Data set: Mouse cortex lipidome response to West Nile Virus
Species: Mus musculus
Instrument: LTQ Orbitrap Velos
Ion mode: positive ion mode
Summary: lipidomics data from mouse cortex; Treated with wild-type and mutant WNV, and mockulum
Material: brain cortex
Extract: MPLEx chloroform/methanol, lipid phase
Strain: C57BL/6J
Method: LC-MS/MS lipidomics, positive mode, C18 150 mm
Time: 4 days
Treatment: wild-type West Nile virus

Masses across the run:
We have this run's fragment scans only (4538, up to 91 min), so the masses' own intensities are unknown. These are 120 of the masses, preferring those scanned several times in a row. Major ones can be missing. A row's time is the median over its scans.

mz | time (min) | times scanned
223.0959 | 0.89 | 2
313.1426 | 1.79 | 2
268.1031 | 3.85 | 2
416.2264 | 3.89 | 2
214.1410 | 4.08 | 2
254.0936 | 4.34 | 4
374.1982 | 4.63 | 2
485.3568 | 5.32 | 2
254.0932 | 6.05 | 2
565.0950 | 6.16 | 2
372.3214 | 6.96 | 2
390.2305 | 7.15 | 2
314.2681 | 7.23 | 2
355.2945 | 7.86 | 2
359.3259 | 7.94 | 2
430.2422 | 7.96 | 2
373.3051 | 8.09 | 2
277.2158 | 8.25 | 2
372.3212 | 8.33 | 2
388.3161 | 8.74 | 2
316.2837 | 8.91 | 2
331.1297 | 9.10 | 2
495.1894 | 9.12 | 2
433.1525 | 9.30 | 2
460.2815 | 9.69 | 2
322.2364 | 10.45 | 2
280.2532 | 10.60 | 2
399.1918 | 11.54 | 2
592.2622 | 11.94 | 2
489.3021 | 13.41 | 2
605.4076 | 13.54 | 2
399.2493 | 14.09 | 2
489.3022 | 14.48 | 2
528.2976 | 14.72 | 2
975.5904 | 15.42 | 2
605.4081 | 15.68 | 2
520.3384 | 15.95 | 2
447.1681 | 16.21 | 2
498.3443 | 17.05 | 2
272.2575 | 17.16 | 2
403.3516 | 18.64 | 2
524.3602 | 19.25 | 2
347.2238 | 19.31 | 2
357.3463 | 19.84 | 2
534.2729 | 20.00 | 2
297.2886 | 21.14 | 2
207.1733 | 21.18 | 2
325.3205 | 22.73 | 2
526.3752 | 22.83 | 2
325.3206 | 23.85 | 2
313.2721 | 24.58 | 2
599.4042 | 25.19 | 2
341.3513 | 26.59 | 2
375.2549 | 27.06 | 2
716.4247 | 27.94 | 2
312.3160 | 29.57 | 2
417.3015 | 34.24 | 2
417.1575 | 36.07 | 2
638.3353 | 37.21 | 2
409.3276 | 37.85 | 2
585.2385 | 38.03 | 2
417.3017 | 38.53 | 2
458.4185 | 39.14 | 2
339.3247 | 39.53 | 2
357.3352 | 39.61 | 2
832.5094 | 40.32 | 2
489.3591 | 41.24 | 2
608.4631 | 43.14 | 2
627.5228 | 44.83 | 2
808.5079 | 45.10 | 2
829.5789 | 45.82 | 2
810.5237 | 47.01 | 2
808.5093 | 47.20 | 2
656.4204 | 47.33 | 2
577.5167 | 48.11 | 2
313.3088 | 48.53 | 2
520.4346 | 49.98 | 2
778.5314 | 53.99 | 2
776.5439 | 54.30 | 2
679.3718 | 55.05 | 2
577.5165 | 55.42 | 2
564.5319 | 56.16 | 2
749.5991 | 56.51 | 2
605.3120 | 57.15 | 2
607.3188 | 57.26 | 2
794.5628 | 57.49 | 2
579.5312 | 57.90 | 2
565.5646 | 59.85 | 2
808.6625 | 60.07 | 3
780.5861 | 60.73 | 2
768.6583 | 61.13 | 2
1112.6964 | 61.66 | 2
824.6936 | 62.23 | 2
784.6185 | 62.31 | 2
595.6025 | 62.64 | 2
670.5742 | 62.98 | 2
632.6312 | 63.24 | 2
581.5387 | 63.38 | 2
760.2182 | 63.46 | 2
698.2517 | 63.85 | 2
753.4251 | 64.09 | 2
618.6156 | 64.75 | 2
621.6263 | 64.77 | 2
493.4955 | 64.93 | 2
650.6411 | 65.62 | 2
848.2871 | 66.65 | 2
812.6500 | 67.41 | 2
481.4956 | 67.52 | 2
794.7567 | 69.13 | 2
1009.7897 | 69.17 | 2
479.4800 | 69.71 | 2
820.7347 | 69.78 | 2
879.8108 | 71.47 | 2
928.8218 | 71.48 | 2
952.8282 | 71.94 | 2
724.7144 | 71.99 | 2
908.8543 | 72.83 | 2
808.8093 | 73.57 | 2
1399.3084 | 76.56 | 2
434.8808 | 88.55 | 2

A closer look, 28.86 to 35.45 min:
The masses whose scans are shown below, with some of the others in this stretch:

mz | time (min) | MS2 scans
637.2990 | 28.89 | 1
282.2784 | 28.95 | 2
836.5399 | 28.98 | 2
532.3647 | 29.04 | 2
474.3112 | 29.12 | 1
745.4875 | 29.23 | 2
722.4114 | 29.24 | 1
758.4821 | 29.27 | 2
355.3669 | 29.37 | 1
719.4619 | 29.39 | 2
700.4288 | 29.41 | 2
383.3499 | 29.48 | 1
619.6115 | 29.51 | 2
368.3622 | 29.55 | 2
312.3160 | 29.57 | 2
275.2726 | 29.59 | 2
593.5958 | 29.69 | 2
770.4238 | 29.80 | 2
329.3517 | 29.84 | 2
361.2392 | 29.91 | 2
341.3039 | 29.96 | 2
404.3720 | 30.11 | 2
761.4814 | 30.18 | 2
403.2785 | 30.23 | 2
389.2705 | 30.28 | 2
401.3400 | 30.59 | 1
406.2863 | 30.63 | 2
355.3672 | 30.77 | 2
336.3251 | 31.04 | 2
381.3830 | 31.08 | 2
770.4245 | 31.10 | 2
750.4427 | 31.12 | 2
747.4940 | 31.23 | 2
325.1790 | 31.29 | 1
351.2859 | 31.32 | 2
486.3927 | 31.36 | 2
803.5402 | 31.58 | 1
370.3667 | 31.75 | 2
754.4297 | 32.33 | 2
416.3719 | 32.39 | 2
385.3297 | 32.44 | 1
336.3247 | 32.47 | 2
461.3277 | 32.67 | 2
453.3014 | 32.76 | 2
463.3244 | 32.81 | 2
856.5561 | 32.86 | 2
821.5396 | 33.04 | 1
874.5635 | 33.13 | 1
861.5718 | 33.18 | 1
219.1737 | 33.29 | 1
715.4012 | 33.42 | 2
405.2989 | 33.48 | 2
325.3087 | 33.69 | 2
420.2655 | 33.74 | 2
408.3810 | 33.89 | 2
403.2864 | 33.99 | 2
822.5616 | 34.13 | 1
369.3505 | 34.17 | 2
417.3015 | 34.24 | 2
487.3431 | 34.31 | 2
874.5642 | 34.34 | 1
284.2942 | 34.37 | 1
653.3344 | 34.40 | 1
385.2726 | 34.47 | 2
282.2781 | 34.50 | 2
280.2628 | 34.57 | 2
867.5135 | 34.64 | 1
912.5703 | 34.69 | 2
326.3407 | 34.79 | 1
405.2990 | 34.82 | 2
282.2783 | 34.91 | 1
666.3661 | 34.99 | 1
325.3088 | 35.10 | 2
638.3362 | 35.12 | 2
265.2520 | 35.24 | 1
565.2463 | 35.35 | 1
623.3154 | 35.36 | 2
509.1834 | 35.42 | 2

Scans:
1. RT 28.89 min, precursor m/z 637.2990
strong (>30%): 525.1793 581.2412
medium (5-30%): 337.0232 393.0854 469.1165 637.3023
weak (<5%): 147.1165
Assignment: Fragments: 581.2412 C29H43O8P2+, 525.1793 C25H35O8P2+, 393.0854 C15H23O8P2+, 337.0232 C11H15O8P2+. Ion formula probably C33H51O8P2+. Class: Organic phosphoric acids and derivatives.
Possible structures for C33H50O8P2 [M+H]+ (probability):
  CC(C)(C)c1ccc(OP2(=O)OCC3(CO2)COP(=O)(Oc2ccc(C(C)(C)C)cc2C(C)(C)C)OC3)c(C(C)(C)C)c1, p=0.17
  something else, p=0.83

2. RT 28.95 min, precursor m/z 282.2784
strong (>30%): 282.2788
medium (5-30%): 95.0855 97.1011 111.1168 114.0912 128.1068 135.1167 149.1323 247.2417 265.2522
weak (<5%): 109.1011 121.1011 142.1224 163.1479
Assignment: Fragment formulas: 265.2522 C18H33O+, 247.2417 C18H31+. A weak lead: FA 18:1 amide, C18H35NO, [M+H]+.

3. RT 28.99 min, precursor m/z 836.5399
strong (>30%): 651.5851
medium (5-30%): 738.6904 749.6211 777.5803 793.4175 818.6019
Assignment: Ion C46H79NO10P+, likely [M+H]+ of C46H78NO10P; structure open. Class: Glycerophospholipids. A better scan would help confirm this.

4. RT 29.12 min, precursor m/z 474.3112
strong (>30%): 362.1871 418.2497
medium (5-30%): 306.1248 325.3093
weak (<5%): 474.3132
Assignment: Ion formula probably C28H45NO3P+. A better scan would help confirm this.
Possible structures for C28H44NO3P [M+H]+ (probability):
  CC(C)(C)c1ccc(OP(N)(=O)Oc2ccc(C(C)(C)C)cc2C(C)(C)C)c(C(C)(C)C)c1 (in silico), p=0.11
  something else, p=0.89

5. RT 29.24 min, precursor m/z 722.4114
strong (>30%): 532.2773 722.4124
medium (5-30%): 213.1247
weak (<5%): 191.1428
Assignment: Fragment formulas: 213.1247 C13H18NaO+, 191.1428 C13H19O+. Tentatively Antioxidant TH-1790, Cc1cc(C(C)(C)C)c(O)c(C)c1Cn1c(=O)n(Cc2c(C)cc(C(C)(C)C)c(O)c2C)c(=O)n(Cc2c(C)cc(C(C)(C)C)c(O)c2C)c1=O (C42H57N3O6, [M+Na]+). Class: Benzene and substituted derivatives.
Possible structures for C42H57N3O6 [M+Na]+ (probability):
  Antioxidant TH-1790, Cc1cc(C(C)(C)C)c(O)c(C)c1Cn1c(=O)n(Cc2c(C)cc(C(C)(C)C)c(O)c2C)c(=O)n(Cc2c(C)cc(C(C)(C)C)c(O)c2C)c1=O, p=0.57
  CCc1cc(Cn2c(=O)n(Cc3cc(CC)c(O)c(C(C)(C)C)c3)c(=O)n(Cc3cc(CC)c(O)c(C(C)(C)C)c3)c2=O)cc(C(C)(C)C)c1O, p=0.04
  CC(C)c1cc(Cn2c(=O)n(Cc3cc(C(C)C)c(O)c(C(C)C)c3)c(=O)n(Cc3cc(C(C)C)c(O)c(C(C)C)c3)c2=O)cc(C(C)C)c1O, p=0.04
  something else, p=0.35

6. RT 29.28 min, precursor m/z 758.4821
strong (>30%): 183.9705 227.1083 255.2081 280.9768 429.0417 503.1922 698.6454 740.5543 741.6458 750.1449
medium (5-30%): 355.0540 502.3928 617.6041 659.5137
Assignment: Ion formula probably C44H64N5O6+. This ion alone may not settle the call. Much of the strong signal is not assigned to this ion.

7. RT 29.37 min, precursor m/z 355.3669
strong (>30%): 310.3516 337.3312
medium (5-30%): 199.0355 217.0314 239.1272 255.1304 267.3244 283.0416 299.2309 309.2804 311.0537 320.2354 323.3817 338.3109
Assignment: Likely siloxane background ion. A better scan would help confirm this.

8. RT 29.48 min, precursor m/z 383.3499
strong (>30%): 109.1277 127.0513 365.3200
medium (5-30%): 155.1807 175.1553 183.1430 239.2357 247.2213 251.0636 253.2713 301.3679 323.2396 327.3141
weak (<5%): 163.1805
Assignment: Ion formula probably C24H47O3+. A better scan would help confirm this. Much of the strong signal is not assigned to this ion.

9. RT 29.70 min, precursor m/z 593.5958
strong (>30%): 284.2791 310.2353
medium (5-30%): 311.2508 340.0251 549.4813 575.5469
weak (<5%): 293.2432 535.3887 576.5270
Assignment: Ion formula probably C38H77N2O2+. A better scan would help confirm this. Much of the strong signal is not assigned to this ion.

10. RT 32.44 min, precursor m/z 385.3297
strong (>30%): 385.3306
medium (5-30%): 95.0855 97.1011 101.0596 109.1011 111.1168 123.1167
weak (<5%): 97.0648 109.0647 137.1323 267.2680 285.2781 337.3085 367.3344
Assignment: Fragments: 109.1011 C8H13+, 101.0596 C5H9O2+, 95.0855 C7H11+. The ion is C23H45O4+. Class: Fatty Acyls.
Possible structures for C23H44O4 [M+H]+ (probability):
  [3-(hydroxymethyl)oxetan-3-yl]methyl octadecanoate, CCCCCCCCCCCCCCCCCC(=O)OCC1(CO)COC1, p=0.23
  something else, p=0.77

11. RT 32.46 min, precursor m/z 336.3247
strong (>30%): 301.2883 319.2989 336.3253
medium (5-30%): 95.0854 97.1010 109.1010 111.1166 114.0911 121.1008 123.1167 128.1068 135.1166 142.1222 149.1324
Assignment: Fragment formulas: 319.2989 C22H39O+, 301.2883 C22H37+, 123.1167 C9H15+, 109.1010 C8H13+, 97.1010 C7H13+, 95.0854 C7H11+. A weak lead: FA 22:2 amide, C22H41NO, [M+H]+.

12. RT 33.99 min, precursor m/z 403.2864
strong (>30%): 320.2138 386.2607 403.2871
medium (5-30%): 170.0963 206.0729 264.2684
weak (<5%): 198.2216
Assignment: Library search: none. Candidate ion formulas, none certain: C25H40ClN2+, score 0.32. Precursor loses NH3 to 386.2607. Small ions: 170.0963 C12H12N+.

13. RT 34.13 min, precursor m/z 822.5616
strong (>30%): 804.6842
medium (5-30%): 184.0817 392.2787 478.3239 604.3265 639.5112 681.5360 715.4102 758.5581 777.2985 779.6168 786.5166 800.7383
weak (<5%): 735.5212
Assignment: Ion formula probably C46H81NO9P+.

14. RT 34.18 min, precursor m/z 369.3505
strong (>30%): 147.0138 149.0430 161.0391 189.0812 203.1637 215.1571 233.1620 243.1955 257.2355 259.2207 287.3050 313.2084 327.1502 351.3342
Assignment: The ion is C27H45+. A better scan would help confirm this. Much of the strong signal is not assigned to this ion.

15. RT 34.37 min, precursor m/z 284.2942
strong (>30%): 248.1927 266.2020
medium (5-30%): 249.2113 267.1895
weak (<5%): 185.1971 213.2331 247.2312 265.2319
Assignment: Ion formula probably C18H38NO+. A better scan would help confirm this. Much of the strong signal is not assigned to this ion.

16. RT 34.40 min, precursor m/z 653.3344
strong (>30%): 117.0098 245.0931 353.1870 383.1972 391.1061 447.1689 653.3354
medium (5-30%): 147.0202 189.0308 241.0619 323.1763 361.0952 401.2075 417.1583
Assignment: Fragments: 447.1689 C20H33O7P2+, 391.1061 C16H25O7P2+, 353.1870 C19H30O4P+. Ion formula probably C34H55O8P2+.

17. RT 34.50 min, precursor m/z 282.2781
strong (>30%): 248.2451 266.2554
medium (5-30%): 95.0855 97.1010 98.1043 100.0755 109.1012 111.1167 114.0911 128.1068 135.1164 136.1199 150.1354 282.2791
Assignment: The ion is C18H36NO+. Much of the strong signal is not assigned to this ion.

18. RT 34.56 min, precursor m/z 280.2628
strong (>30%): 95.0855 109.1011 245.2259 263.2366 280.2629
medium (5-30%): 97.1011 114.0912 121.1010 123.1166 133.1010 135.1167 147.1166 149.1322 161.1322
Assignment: Assigned ions: 263.2366 C18H31O+, 245.2259 C18H29+, 149.1322 C11H17+, 123.1166 C9H15+, 109.1011 C8H13+, 95.0855 C7H11+. Ion C18H34NO+, likely [M+H]+ of C18H33NO; structure open.

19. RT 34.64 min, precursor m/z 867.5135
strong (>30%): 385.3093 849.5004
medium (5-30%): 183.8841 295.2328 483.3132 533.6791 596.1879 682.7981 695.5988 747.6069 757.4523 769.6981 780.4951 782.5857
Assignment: Ion formula probably C50H76O10P+. This ion alone may not settle the call.

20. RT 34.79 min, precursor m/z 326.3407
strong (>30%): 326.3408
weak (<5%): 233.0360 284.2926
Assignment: Ion formula probably C21H44NO+. A better scan would help confirm this.

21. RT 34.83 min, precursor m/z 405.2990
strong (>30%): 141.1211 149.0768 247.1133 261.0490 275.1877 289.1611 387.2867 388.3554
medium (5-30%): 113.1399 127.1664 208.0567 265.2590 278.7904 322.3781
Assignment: Ion formula probably C25H41O4+. Much of the strong signal is not assigned to this ion.

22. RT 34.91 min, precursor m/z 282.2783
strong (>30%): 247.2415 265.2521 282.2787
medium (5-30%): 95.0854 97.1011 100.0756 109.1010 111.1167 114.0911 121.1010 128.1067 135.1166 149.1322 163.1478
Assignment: Assigned ions: 265.2521 C18H33O+, 247.2415 C18H31+, 135.1166 C10H15+, 97.1011 C7H13+. A weak lead: FA 18:1 amide, C18H35NO, [M+H]+.

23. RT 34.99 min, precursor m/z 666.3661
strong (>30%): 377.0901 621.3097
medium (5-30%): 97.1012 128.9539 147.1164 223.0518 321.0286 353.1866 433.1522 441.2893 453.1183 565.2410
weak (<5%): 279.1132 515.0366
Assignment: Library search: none. No formula scored well. Precursor loses C2H7N to 621.3097. Small ions: 147.1164 C11H15+, 97.1012 C7H13+.

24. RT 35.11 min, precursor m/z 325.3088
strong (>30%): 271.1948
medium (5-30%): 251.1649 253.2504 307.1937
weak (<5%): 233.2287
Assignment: The ion is C21H41O2+. A better scan would help confirm this.

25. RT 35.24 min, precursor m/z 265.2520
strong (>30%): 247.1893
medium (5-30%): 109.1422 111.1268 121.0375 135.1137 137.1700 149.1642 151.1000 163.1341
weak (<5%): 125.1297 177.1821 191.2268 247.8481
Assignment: The ion is C18H33O+. A better scan would help confirm this. Much of the strong signal is not assigned to this ion.

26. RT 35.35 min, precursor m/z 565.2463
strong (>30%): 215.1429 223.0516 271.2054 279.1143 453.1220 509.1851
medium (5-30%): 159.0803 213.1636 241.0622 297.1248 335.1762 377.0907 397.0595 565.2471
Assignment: Fragment formulas: 509.1851 C25H35O7P2+, 453.1220 C21H27O7P2+, 279.1143 C15H20O3P+, 223.0516 C11H12O3P+. Ion formula probably C29H43O7P2+.

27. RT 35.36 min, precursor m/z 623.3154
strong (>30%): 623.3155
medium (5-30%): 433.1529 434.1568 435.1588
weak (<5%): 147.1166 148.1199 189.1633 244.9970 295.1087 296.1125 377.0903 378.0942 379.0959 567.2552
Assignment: Ion formula probably C33H51O7P2+. What was isolated is the M+2 isotope of that ion.

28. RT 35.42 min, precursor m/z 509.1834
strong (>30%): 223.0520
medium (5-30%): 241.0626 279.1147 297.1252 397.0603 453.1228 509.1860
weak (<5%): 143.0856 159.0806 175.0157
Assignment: Likely metal adduct ion.

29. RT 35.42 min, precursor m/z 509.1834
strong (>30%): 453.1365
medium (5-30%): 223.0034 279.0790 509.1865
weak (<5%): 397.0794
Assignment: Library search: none. Candidate ion formulas, none certain: C26H29N4O5S+, score 0.10.

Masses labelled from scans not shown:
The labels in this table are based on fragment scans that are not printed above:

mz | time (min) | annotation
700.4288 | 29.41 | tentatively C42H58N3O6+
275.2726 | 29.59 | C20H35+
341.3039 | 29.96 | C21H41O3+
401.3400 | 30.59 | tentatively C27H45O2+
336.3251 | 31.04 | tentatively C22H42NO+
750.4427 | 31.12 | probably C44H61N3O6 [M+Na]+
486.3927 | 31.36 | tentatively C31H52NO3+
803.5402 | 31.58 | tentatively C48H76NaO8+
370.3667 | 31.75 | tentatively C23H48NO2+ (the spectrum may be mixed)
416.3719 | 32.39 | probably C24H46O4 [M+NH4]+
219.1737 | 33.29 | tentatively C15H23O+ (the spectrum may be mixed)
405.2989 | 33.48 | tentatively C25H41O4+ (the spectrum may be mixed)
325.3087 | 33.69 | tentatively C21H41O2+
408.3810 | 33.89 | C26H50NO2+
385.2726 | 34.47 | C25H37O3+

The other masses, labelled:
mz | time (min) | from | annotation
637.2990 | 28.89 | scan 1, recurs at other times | tentatively C33H51O8P2+ (perhaps background, or a peak's tail)
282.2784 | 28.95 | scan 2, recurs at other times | tentatively FA 18:1 amide, C18H35NO [M+H]+, usually a lab contaminant (perhaps background, or a peak's tail)
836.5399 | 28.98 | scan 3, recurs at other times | probably C46H78NO10P [M+H]+ (perhaps background, or a peak's tail)
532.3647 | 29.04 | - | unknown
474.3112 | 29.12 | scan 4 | tentatively C28H45NO3P+
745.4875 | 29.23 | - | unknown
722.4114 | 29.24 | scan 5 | tentatively Antioxidant TH-1790, C42H57N3O6 [M+Na]+, usually a lab contaminant
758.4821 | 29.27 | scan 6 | tentatively C44H64N5O6+ (the spectrum may be mixed)
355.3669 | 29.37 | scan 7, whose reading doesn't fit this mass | unknown
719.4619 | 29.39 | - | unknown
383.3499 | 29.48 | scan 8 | tentatively C24H47O3+ (the spectrum may be mixed)
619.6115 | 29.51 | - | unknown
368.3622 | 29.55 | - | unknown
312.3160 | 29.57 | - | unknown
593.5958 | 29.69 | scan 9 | tentatively C38H77N2O2+ (the spectrum may be mixed)
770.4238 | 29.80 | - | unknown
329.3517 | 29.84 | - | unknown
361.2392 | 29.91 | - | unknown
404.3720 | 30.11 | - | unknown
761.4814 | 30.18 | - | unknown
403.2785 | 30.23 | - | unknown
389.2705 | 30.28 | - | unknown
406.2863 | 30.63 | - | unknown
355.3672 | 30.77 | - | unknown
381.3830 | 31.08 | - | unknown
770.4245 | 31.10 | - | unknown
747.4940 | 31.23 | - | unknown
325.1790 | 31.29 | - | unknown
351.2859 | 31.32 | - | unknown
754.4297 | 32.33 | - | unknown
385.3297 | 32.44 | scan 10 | C23H45O4+
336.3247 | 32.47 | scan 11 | tentatively FA 22:2 amide, C22H41NO [M+H]+, usually a lab contaminant
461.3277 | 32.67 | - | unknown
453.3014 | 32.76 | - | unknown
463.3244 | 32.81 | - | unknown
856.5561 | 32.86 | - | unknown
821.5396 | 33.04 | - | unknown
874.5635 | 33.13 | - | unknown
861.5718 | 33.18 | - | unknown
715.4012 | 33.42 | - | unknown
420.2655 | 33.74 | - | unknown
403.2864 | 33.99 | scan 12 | unknown
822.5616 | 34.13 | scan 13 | tentatively C46H81NO9P+
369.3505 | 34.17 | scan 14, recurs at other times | probably C27H45+ (the spectrum may be mixed) (perhaps background, or a peak's tail)
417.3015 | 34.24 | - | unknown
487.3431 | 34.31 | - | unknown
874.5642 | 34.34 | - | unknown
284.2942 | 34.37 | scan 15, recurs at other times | tentatively C18H38NO+ (the spectrum may be mixed) (perhaps background, or a peak's tail)
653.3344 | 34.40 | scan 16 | tentatively C34H55O8P2+
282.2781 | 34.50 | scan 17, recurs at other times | probably C18H36NO+ (the spectrum may be mixed) (perhaps background, or a peak's tail)
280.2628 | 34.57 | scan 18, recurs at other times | probably C18H33NO [M+H]+ (perhaps background, or a peak's tail)
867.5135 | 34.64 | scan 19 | tentatively C50H76O10P+
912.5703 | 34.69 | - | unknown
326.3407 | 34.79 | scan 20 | tentatively C21H44NO+
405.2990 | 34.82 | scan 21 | tentatively C25H41O4+ (the spectrum may be mixed)
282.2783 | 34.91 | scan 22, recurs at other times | tentatively FA 18:1 amide, C18H35NO [M+H]+, usually a lab contaminant (perhaps background, or a peak's tail)
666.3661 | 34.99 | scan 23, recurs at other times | unknown (perhaps background, or a peak's tail)
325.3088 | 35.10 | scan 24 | probably C21H41O2+
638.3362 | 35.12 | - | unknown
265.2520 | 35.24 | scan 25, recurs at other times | probably C18H33O+ (the spectrum may be mixed) (perhaps background, or a peak's tail)
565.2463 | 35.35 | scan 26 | tentatively C29H43O7P2+
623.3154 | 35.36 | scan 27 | perhaps an isotope peak of C33H51O7P2+
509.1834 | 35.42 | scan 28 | probably a metal adduct ion